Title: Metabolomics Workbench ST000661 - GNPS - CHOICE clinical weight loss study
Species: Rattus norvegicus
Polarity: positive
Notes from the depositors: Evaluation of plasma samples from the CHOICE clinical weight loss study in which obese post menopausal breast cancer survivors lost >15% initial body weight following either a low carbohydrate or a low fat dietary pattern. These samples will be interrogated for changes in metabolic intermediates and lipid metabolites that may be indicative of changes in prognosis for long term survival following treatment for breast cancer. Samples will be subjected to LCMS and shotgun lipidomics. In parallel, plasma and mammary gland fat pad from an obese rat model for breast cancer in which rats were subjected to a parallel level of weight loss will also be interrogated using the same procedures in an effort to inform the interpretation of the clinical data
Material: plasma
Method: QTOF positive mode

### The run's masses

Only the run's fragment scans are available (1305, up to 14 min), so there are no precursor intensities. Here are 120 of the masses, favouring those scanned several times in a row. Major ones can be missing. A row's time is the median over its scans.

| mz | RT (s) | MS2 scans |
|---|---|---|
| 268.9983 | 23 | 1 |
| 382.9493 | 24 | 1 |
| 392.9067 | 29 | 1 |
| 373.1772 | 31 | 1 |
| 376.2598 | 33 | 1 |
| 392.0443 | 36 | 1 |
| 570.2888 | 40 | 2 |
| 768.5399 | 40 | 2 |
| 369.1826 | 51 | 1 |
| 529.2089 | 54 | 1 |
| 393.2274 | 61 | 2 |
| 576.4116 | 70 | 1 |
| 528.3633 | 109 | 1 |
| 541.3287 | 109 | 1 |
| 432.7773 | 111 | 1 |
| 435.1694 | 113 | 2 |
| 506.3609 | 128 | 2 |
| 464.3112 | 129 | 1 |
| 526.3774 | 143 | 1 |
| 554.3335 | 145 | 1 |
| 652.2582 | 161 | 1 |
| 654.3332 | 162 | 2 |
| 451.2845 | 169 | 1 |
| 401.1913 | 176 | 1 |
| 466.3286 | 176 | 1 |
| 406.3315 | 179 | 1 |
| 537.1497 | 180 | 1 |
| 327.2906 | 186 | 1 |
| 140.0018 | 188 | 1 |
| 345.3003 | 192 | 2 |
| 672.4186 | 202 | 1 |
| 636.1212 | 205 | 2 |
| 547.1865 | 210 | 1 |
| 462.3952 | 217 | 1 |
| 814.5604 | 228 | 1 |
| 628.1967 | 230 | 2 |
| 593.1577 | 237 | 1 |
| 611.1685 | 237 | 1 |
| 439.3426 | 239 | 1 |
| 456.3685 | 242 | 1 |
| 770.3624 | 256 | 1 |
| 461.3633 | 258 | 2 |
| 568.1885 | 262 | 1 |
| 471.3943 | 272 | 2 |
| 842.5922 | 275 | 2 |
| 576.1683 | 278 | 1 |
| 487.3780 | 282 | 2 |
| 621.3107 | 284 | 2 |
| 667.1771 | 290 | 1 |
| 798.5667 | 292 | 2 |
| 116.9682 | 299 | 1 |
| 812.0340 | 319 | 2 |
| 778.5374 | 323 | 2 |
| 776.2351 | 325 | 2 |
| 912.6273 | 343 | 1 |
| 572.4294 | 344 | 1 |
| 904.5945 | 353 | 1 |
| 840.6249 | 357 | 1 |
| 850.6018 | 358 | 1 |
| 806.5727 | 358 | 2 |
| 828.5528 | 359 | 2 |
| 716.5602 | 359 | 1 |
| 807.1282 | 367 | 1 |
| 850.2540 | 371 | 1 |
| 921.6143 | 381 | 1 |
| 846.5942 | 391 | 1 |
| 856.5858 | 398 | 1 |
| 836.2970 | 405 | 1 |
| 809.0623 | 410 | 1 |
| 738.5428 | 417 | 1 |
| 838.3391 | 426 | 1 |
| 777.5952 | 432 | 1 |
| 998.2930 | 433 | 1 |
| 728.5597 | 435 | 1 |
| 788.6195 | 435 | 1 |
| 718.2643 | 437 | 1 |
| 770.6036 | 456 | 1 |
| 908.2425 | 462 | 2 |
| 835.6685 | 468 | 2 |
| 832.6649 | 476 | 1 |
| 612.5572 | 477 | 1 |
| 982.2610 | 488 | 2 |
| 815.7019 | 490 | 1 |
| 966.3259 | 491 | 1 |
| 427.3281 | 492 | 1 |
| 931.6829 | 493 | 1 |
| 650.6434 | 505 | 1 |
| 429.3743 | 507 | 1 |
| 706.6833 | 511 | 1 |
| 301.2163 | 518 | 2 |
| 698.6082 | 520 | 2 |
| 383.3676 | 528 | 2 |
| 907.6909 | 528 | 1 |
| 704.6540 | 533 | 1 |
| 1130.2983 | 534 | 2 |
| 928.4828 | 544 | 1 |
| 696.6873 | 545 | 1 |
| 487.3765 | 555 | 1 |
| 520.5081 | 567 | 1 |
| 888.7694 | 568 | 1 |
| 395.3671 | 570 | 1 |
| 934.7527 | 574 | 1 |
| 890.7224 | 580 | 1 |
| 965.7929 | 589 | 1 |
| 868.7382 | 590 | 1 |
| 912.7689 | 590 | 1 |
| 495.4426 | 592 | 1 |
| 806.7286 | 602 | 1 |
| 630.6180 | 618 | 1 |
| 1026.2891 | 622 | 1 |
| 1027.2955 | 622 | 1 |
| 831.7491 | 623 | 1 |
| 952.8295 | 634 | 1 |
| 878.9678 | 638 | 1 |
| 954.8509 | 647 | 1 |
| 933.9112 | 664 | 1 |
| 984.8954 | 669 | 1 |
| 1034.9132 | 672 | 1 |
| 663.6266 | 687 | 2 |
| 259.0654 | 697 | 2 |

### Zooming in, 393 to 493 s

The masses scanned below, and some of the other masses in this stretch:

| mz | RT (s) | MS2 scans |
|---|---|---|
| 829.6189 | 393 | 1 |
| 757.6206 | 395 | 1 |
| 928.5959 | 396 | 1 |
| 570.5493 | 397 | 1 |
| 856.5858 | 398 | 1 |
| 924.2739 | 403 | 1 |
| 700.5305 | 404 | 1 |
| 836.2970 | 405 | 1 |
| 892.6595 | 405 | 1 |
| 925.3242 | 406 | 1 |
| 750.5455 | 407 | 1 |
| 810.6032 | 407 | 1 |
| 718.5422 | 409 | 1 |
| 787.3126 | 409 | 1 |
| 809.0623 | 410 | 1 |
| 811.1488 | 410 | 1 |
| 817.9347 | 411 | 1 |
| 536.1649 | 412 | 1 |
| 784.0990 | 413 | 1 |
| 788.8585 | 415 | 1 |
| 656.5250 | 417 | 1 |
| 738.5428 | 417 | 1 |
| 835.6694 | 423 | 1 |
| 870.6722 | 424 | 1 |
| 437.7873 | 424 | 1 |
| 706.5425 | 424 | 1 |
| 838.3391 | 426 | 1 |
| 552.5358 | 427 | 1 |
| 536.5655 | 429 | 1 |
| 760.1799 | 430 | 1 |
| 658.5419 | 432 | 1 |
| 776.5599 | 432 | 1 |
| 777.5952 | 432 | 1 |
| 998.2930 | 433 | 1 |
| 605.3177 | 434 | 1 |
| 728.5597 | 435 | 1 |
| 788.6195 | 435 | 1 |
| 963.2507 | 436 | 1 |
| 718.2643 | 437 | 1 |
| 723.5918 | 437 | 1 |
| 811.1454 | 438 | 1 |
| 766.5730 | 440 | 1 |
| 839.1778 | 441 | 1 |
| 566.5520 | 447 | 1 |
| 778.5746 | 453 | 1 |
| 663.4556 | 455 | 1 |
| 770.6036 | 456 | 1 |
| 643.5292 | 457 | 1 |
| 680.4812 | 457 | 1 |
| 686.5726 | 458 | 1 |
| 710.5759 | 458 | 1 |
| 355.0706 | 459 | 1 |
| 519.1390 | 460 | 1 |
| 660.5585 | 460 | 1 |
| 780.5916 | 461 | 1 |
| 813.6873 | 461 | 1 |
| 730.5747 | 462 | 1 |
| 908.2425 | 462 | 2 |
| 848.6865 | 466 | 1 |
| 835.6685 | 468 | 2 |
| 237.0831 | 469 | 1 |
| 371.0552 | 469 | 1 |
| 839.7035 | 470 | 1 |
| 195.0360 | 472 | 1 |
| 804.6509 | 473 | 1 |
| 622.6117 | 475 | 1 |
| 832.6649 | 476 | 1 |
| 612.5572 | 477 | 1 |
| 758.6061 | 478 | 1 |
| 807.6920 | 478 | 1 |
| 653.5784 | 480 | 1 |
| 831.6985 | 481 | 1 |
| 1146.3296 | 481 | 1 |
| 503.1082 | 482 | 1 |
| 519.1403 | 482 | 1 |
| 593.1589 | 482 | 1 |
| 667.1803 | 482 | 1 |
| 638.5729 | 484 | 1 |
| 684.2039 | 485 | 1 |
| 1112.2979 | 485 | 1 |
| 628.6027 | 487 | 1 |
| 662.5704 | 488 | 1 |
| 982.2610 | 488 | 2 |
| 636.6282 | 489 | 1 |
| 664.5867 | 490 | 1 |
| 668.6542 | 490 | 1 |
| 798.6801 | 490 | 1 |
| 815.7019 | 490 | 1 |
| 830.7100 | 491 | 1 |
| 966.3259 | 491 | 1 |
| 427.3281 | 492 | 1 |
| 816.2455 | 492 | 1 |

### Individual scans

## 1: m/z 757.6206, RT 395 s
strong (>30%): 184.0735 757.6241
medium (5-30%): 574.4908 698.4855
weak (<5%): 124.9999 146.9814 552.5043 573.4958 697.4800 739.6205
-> Lipid SM 38:2;O2 (C43H85N2O6P, [M+H]+); chains and positions are not fixed. Estimated probability 0.98.
Peak formulas, by exact mass:
  184.0735 C5H15NO4P+
  757.6241 C43H86N2O6P+ (precursor)

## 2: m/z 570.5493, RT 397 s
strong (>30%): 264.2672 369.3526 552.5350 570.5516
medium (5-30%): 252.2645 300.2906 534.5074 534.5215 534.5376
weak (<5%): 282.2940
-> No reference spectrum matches. Formula candidates: C35H72NO4+ 0.83. Top candidate: [M+H]+ of C35H71NO4. Assuming C35H72NO4+: assigned product ions: 552.5350 C35H70NO3+, 534.5215 C35H68NO2+, 300.2906 C18H38NO2+, 264.2672 C18H34N+.

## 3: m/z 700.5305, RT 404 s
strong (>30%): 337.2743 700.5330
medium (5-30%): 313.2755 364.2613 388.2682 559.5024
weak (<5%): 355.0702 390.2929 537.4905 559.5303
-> Ion formula C39H75NO7P+; adduct and structure open. Estimated probability 1.00. Class: Glycerophospholipids.
Peak formulas, by exact mass:
  313.2755 C19H37O3+
  337.2743 C21H37O3+
  364.2613 C18H39NO4P+
  537.4905 C34H65O4+
  700.5330 C39H75NO7P+ (precursor)

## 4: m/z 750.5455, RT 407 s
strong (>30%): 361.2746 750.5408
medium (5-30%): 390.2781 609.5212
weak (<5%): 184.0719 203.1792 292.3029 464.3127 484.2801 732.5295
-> Ion formula C43H77NO7P+; adduct and structure open. Estimated probability 0.99. Class: Glycerophospholipids.
Peak formulas, by exact mass:
  203.1792 C15H23+
  361.2746 C23H37O3+
  484.2801 C25H43NO6P+
  732.5295 C43H75NO6P+ (H2O lost)
  750.5408 C43H77NO7P+ (precursor)

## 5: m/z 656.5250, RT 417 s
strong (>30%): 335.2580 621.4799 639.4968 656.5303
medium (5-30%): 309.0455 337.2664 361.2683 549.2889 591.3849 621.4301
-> Likely formula C41H66O5 ([M+NH4]+, ion C41H70NO5+). Estimated probability 0.90. Class: Glycerolipids.
Peak formulas, by exact mass:
  335.2580 C21H35O3+
  639.4968 C41H67O5+ (NH3 lost)
  656.5303 C41H70NO5+ (precursor)

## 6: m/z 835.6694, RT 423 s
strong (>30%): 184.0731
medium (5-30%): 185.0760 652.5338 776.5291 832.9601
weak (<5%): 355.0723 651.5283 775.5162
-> Probably SM 44:5;O2, C49H91N2O6P, as [M+H]+. Estimated probability 0.71.
Peak formulas, by exact mass:
  184.0731 C5H15NO4P+
  652.5338 C38H73N2O4P+•

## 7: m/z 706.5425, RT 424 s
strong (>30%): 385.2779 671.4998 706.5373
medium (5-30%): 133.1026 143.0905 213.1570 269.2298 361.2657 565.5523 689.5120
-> Ion formula C45H72NO5+; adduct and structure open. Estimated probability 0.95. Class: Glycerolipids.
Peak formulas, by exact mass:
  385.2779 C28H35N+•
  671.4998 C45H67O4+ (H2O + NH3 lost)
  689.5120 C45H69O5+ (NH3 lost)
  706.5373 C45H72NO5+ (precursor)

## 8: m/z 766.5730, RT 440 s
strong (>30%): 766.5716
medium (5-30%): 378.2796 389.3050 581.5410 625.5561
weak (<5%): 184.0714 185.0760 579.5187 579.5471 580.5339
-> Ion formula C44H81NO7P+; adduct and structure open. Estimated probability 0.99. Class: Glycerophospholipids.
Peak formulas, by exact mass:
  389.3050 C25H41O3+
  579.5471 C41H71O+
  625.5561 C42H73O3+
  766.5716 C44H81NO7P+ (precursor)

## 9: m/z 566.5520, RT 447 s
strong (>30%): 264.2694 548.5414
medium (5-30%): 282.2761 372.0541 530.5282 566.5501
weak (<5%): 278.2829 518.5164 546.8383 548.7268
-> Lipid Cer 18:1;O2/18:0 (C36H71NO3, [M+H]+), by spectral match. Double-bond positions are not determined. Class: ceramide.
Peak formulas, by exact mass:
  264.2694 C18H34N+
  530.5282 C36H68NO+ (2 H2O lost)
  548.5414 C36H70NO2+ (H2O lost)
  566.5501 C36H72NO3+ (precursor)

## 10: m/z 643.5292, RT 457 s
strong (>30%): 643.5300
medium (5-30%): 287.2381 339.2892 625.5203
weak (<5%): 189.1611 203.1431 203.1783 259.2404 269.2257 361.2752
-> Likely formula C41H70O5 ([M+H]+, ion C41H71O5+). Estimated probability 0.97. Class: Glycerolipids.
Peak formulas, by exact mass:
  203.1431 C14H19O+
  203.1783 C15H23+
  269.2257 C20H29+
  287.2381 C20H31O+
  339.2892 C21H39O3+
  361.2752 C23H37O3+
  625.5203 C41H69O4+ (H2O lost)
  643.5300 C41H71O5+ (precursor)

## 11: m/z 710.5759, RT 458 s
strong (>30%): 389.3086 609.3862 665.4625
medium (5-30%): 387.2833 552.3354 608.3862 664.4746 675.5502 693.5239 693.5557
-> Ion formula probably C45H76NO5+. This scan alone may not settle the call.

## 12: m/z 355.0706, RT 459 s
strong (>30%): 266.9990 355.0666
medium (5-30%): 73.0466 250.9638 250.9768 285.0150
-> Likely siloxane background ion. Estimated probability 0.95.

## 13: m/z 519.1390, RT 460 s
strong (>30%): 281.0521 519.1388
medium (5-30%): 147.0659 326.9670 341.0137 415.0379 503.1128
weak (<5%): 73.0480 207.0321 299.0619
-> Likely siloxane background ion. Estimated probability 0.95.

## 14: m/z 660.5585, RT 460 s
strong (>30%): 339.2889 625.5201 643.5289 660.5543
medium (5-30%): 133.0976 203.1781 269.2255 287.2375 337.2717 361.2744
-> Elutes with scan 10, and the two masses fit one molecule, C41H70O5, as [M+H]+ there and [M+NH4]+ here. So this ion is probably C41H74NO5+.
Peak formulas, by exact mass:
  269.2255 C20H29+
  287.2375 C20H31O+
  339.2889 C21H39O3+
  361.2744 C23H37O3+
  625.5201 C41H69O4+ (H2O + NH3 lost)
  643.5289 C41H71O5+ (NH3 lost)
  660.5543 C41H74NO5+ (precursor)

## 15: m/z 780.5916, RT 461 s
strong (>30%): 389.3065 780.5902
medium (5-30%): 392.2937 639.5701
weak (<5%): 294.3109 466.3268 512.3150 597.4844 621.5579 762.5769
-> A weak lead: PE O-40:5, C45H82NO7P, [M+H]+. Estimated probability 0.52.
Peak formulas, by exact mass:
  389.3065 C25H41O3+
  512.3150 C27H47NO6P+
  639.5701 C43H75O3+
  780.5902 C45H83NO7P+ (precursor)

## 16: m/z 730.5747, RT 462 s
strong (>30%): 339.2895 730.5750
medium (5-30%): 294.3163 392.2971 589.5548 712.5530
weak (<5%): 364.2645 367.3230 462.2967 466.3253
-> A weak lead: PE O-36:2, C41H80NO7P, [M+H]+. Estimated probability 0.54.
Peak formulas, by exact mass:
  294.3163 C20H40N+
  339.2895 C21H39O3+
  364.2645 C25H34NO+
  367.3230 C23H43O3+
  392.2971 C27H38NO+
  462.2967 C23H45NO6P+
  589.5548 C39H73O3+
  730.5750 C41H81NO7P+ (precursor)

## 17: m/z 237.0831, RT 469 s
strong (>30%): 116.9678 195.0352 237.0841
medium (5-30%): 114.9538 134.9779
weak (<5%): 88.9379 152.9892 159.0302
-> Likely inorganic or metal-containing ion. Estimated probability 0.93.

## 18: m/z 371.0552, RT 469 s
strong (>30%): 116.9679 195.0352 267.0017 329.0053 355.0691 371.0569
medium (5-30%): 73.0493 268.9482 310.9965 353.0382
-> Likely siloxane background ion. Estimated probability 0.95.

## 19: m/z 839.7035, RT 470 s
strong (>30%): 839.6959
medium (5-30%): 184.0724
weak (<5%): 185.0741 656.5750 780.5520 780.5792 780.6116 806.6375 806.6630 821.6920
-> Lipid: SM 44:3;O2 (C49H95N2O6P, [M+H]+).
Peak formulas, by exact mass:
  184.0724 C5H15NO4P+
  656.5750 C39H79NO4P+
  821.6920 C49H94N2O5P+ (H2O lost)
  839.6959 C49H96N2O6P+ (precursor)

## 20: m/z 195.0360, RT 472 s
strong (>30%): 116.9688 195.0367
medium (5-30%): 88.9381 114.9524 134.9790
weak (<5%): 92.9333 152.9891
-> Likely inorganic or metal-containing ion. Estimated probability 0.80.

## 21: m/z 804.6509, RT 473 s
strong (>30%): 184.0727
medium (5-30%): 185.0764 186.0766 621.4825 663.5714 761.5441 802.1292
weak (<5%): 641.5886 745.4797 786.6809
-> phosphatidylcholine; PC 37:0; C45H90NO8P; [M+H]+. Only the total of carbons and double bonds is known.
Peak formulas, by exact mass:
  184.0727 C5H15NO4P+
  621.4825 C34H70O7P+
  641.5886 C43H77O3+
  663.5714 C38H80O6P+

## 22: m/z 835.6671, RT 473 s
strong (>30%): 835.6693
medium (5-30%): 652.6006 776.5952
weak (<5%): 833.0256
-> Probably SM 42:2;O2, C47H93N2O6P, as [M+Na]+. Estimated probability 0.82.
Peak formulas, by exact mass:
  776.5952 C44H84NNaO6P+ (C3H9N lost)
  835.6693 C47H93N2NaO6P+ (precursor)

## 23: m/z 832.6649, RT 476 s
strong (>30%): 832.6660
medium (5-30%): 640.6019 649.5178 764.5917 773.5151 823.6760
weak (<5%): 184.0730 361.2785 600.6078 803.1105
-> Ion formula probably C48H91NNaO8+. Estimated probability 0.64.

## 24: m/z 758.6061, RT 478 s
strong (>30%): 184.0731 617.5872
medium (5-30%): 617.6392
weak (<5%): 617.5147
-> Ion formula C43H85NO7P+; adduct and structure open. Estimated probability 0.98. Class: Glycerophospholipids.
Peak formulas, by exact mass:
  184.0731 C5H15NO4P+
  617.5872 C41H77O3+

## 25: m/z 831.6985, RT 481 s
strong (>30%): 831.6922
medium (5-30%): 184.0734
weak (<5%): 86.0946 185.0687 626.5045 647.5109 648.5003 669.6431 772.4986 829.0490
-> Likely formula C47H95N2O7P ([M+H]+, ion C47H96N2O7P+). Estimated probability 0.93.
Peak formulas, by exact mass:
  184.0734 C5H15NO4P+
  647.5109 C35H72N2O6P+
  831.6922 C47H96N2O7P+ (precursor)

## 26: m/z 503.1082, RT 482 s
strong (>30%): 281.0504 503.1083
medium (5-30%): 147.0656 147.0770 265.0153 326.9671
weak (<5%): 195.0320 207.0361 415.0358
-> Likely siloxane background ion. Estimated probability 0.95.

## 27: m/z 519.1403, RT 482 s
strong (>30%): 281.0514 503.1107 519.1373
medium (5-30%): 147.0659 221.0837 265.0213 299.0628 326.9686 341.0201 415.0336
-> Likely siloxane background ion. Estimated probability 0.95.

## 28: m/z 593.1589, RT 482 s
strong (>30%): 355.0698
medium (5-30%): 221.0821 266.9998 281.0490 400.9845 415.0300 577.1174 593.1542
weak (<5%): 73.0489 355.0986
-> Likely siloxane background ion. Estimated probability 0.95.

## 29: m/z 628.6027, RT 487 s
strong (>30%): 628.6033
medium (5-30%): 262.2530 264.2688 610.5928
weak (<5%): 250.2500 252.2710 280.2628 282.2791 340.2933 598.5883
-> Lipid: Cer 42:3;O2 (C42H79NO3, [M+H-H2O]+). Sum composition; the individual chains are not resolved.
Peak formulas, by exact mass:
  262.2530 C18H32N+
  264.2688 C18H34N+
  280.2628 C18H34NO+
  282.2791 C18H36NO+
  610.5928 C42H76NO+ (H2O lost)
  628.6033 C42H78NO2+ (precursor)

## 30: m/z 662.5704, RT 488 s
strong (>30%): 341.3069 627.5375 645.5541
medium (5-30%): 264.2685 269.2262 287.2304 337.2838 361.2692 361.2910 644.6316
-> Ion formula probably C41H76NO5+.
Peak formulas, by exact mass:
  264.2685 C18H34N+
  269.2262 C20H29+
  341.3069 C21H41O3+
  361.2910 C27H37+
  627.5375 C41H71O4+ (H2O + NH3 lost)

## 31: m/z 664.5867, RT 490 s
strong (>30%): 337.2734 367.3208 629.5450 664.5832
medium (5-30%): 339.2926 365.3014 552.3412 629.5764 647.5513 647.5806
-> DG 18:2_20:1, C41H74O5, [M+NH4]+; diacylglycerol by its class-specific fragments.
Peak formulas, by exact mass:
  337.2734 C21H37O3+
  339.2926 C24H37N+•
  367.3208 C23H43O3+
  664.5832 C41H78NO5+ (precursor)

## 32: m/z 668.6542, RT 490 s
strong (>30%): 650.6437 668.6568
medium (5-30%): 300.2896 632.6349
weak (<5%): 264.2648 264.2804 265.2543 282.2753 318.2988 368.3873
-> Ion formula C42H86NO4+; adduct and structure open. Estimated probability 1.00. Class: Sphingolipids.
Peak formulas, by exact mass:
  265.2543 C18H33O+
  300.2896 C18H38NO2+
  632.6349 C42H82NO2+ (2 H2O lost)
  650.6437 C42H84NO3+ (H2O lost)
  668.6568 C42H86NO4+ (precursor)

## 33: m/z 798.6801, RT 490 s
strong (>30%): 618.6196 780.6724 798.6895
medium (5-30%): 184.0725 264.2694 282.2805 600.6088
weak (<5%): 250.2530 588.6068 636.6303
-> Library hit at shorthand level: HexCer 18:1;O2/23:0 | C47H91NO8 | [M+H]+. Compound class: hexosylceramide.
Peak formulas, by exact mass:
  250.2530 C17H32N+
  264.2694 C18H34N+
  282.2805 C18H36NO+
  600.6088 C41H78NO+
  618.6196 C41H80NO2+
  780.6724 C47H90NO7+ (H2O lost)
  798.6895 C47H92NO8+ (precursor)

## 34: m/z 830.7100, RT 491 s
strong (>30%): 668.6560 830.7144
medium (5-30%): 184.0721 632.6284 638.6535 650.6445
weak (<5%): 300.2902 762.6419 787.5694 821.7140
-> Likely formula C48H95NO9 ([M+H]+, ion C48H96NO9+). Estimated probability 0.92. Class: Sphingolipids.
Peak formulas, by exact mass:
  300.2902 C18H38NO2+
  650.6445 C42H84NO3+
  668.6560 C42H86NO4+
  762.6419 C43H88NO9+ (C5H8 lost)
  830.7144 C48H96NO9+ (precursor)

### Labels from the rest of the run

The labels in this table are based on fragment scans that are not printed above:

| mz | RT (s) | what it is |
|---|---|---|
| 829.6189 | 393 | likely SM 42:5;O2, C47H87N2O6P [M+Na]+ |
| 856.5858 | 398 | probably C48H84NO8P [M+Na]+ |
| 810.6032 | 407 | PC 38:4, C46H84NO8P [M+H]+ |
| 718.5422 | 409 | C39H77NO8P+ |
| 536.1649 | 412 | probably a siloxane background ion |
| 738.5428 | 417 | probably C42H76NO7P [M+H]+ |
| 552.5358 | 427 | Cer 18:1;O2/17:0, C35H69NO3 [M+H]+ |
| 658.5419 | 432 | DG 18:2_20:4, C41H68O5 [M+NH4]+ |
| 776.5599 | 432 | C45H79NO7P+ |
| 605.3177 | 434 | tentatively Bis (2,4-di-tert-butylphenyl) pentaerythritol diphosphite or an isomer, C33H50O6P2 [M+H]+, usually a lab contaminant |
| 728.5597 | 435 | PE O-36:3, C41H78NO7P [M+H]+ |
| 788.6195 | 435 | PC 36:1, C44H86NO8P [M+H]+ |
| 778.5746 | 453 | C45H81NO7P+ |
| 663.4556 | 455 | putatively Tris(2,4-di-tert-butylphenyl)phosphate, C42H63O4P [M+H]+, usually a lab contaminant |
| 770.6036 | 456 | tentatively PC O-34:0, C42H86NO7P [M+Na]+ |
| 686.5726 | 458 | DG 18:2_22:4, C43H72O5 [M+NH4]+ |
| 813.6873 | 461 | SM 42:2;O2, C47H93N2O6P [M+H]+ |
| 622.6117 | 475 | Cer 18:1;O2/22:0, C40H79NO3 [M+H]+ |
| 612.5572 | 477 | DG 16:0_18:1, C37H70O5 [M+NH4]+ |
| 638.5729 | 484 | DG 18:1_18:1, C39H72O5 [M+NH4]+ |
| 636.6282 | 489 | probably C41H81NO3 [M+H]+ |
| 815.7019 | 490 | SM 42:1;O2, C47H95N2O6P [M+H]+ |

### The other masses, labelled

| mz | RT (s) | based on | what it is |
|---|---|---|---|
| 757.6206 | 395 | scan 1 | SM 38:2;O2, C43H85N2O6P [M+H]+ |
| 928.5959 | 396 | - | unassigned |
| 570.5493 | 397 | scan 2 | unassigned |
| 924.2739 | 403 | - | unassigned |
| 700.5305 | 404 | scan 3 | C39H75NO7P+ |
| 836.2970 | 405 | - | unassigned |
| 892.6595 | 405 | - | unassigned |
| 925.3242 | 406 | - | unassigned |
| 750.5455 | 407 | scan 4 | C43H77NO7P+ |
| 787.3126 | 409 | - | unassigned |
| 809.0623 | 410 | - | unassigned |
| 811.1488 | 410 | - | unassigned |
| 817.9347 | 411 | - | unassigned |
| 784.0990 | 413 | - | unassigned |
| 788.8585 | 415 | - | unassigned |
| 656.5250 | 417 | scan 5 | probably C41H66O5 [M+NH4]+ |
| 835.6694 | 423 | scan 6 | likely SM 44:5;O2, C49H91N2O6P [M+H]+ |
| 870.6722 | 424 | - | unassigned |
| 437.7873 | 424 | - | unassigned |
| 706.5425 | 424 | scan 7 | C45H72NO5+ |
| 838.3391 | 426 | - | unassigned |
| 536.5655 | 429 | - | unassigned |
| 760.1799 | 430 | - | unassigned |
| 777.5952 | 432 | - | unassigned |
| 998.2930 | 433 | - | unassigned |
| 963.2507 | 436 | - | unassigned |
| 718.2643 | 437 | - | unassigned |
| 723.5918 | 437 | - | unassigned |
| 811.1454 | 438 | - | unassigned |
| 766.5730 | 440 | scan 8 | C44H81NO7P+ |
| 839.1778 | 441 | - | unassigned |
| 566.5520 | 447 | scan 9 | putatively Cer 18:1;O2/18:0, C36H71NO3 [M+H]+ |
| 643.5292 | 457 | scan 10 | probably C41H70O5 [M+H]+ |
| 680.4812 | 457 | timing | probably [M+NH4]+ of the molecule that gives 663.4556 (putatively Tris(2,4-di-tert-butylphenyl)phosphate), usually a lab contaminant |
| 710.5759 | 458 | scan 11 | tentatively C45H76NO5+ |
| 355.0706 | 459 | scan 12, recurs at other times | probably a siloxane background ion (perhaps background, or a peak's tail) |
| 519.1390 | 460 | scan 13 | probably a siloxane background ion |
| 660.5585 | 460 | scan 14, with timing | probably [M+NH4]+ of the molecule that gives 643.5292 (C41H70O5) |
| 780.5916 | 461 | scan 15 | tentatively PE O-40:5, C45H82NO7P [M+H]+ |
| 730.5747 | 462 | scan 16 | tentatively PE O-36:2, C41H80NO7P [M+H]+ |
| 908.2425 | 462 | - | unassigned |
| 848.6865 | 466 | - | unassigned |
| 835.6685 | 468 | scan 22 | likely SM 42:2;O2, C47H93N2O6P [M+Na]+ |
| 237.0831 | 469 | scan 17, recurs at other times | probably an inorganic or metal-containing ion (perhaps background, or a peak's tail) |
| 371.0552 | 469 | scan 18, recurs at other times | probably a siloxane background ion (perhaps background, or a peak's tail) |
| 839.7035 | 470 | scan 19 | SM 44:3;O2, C49H95N2O6P [M+H]+ |
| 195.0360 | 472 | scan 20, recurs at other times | probably an inorganic or metal-containing ion (perhaps background, or a peak's tail) |
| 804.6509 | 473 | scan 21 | PC 37:0, C45H90NO8P [M+H]+ |
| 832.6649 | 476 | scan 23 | tentatively C48H91NNaO8+ |
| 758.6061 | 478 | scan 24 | C43H85NO7P+ |
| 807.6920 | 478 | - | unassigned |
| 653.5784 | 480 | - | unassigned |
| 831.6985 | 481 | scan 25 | probably C47H95N2O7P [M+H]+ |
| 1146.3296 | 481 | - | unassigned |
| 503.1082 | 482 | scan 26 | probably a siloxane background ion |
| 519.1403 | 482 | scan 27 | probably a siloxane background ion |
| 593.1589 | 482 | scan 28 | probably a siloxane background ion |
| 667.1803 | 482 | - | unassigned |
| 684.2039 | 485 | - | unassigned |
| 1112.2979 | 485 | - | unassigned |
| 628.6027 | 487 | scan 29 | Cer 42:3;O2, C42H79NO3 [M+H-H2O]+ |
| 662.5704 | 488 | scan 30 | tentatively C41H76NO5+ |
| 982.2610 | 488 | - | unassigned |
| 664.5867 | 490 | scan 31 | DG 18:2_20:1, C41H74O5 [M+NH4]+ |
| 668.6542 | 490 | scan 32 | C42H86NO4+ |
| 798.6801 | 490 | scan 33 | putatively HexCer 18:1;O2/23:0, C47H91NO8 [M+H]+ |
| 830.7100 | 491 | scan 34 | probably C48H95NO9 [M+H]+ |
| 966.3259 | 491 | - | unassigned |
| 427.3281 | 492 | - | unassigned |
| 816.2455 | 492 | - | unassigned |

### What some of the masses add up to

- At 455 s, 2 masses probably come from one molecule, putatively Tris(2,4-di-tert-butylphenyl)phosphate (C42H63O4P), usually a lab contaminant: 663.4556 [M+H]+ and 680.4812 [M+NH4]+.
- At 457 s, 2 masses probably come from one molecule, C41H70O5: 643.5292 [M+H]+ and 660.5585 [M+NH4]+.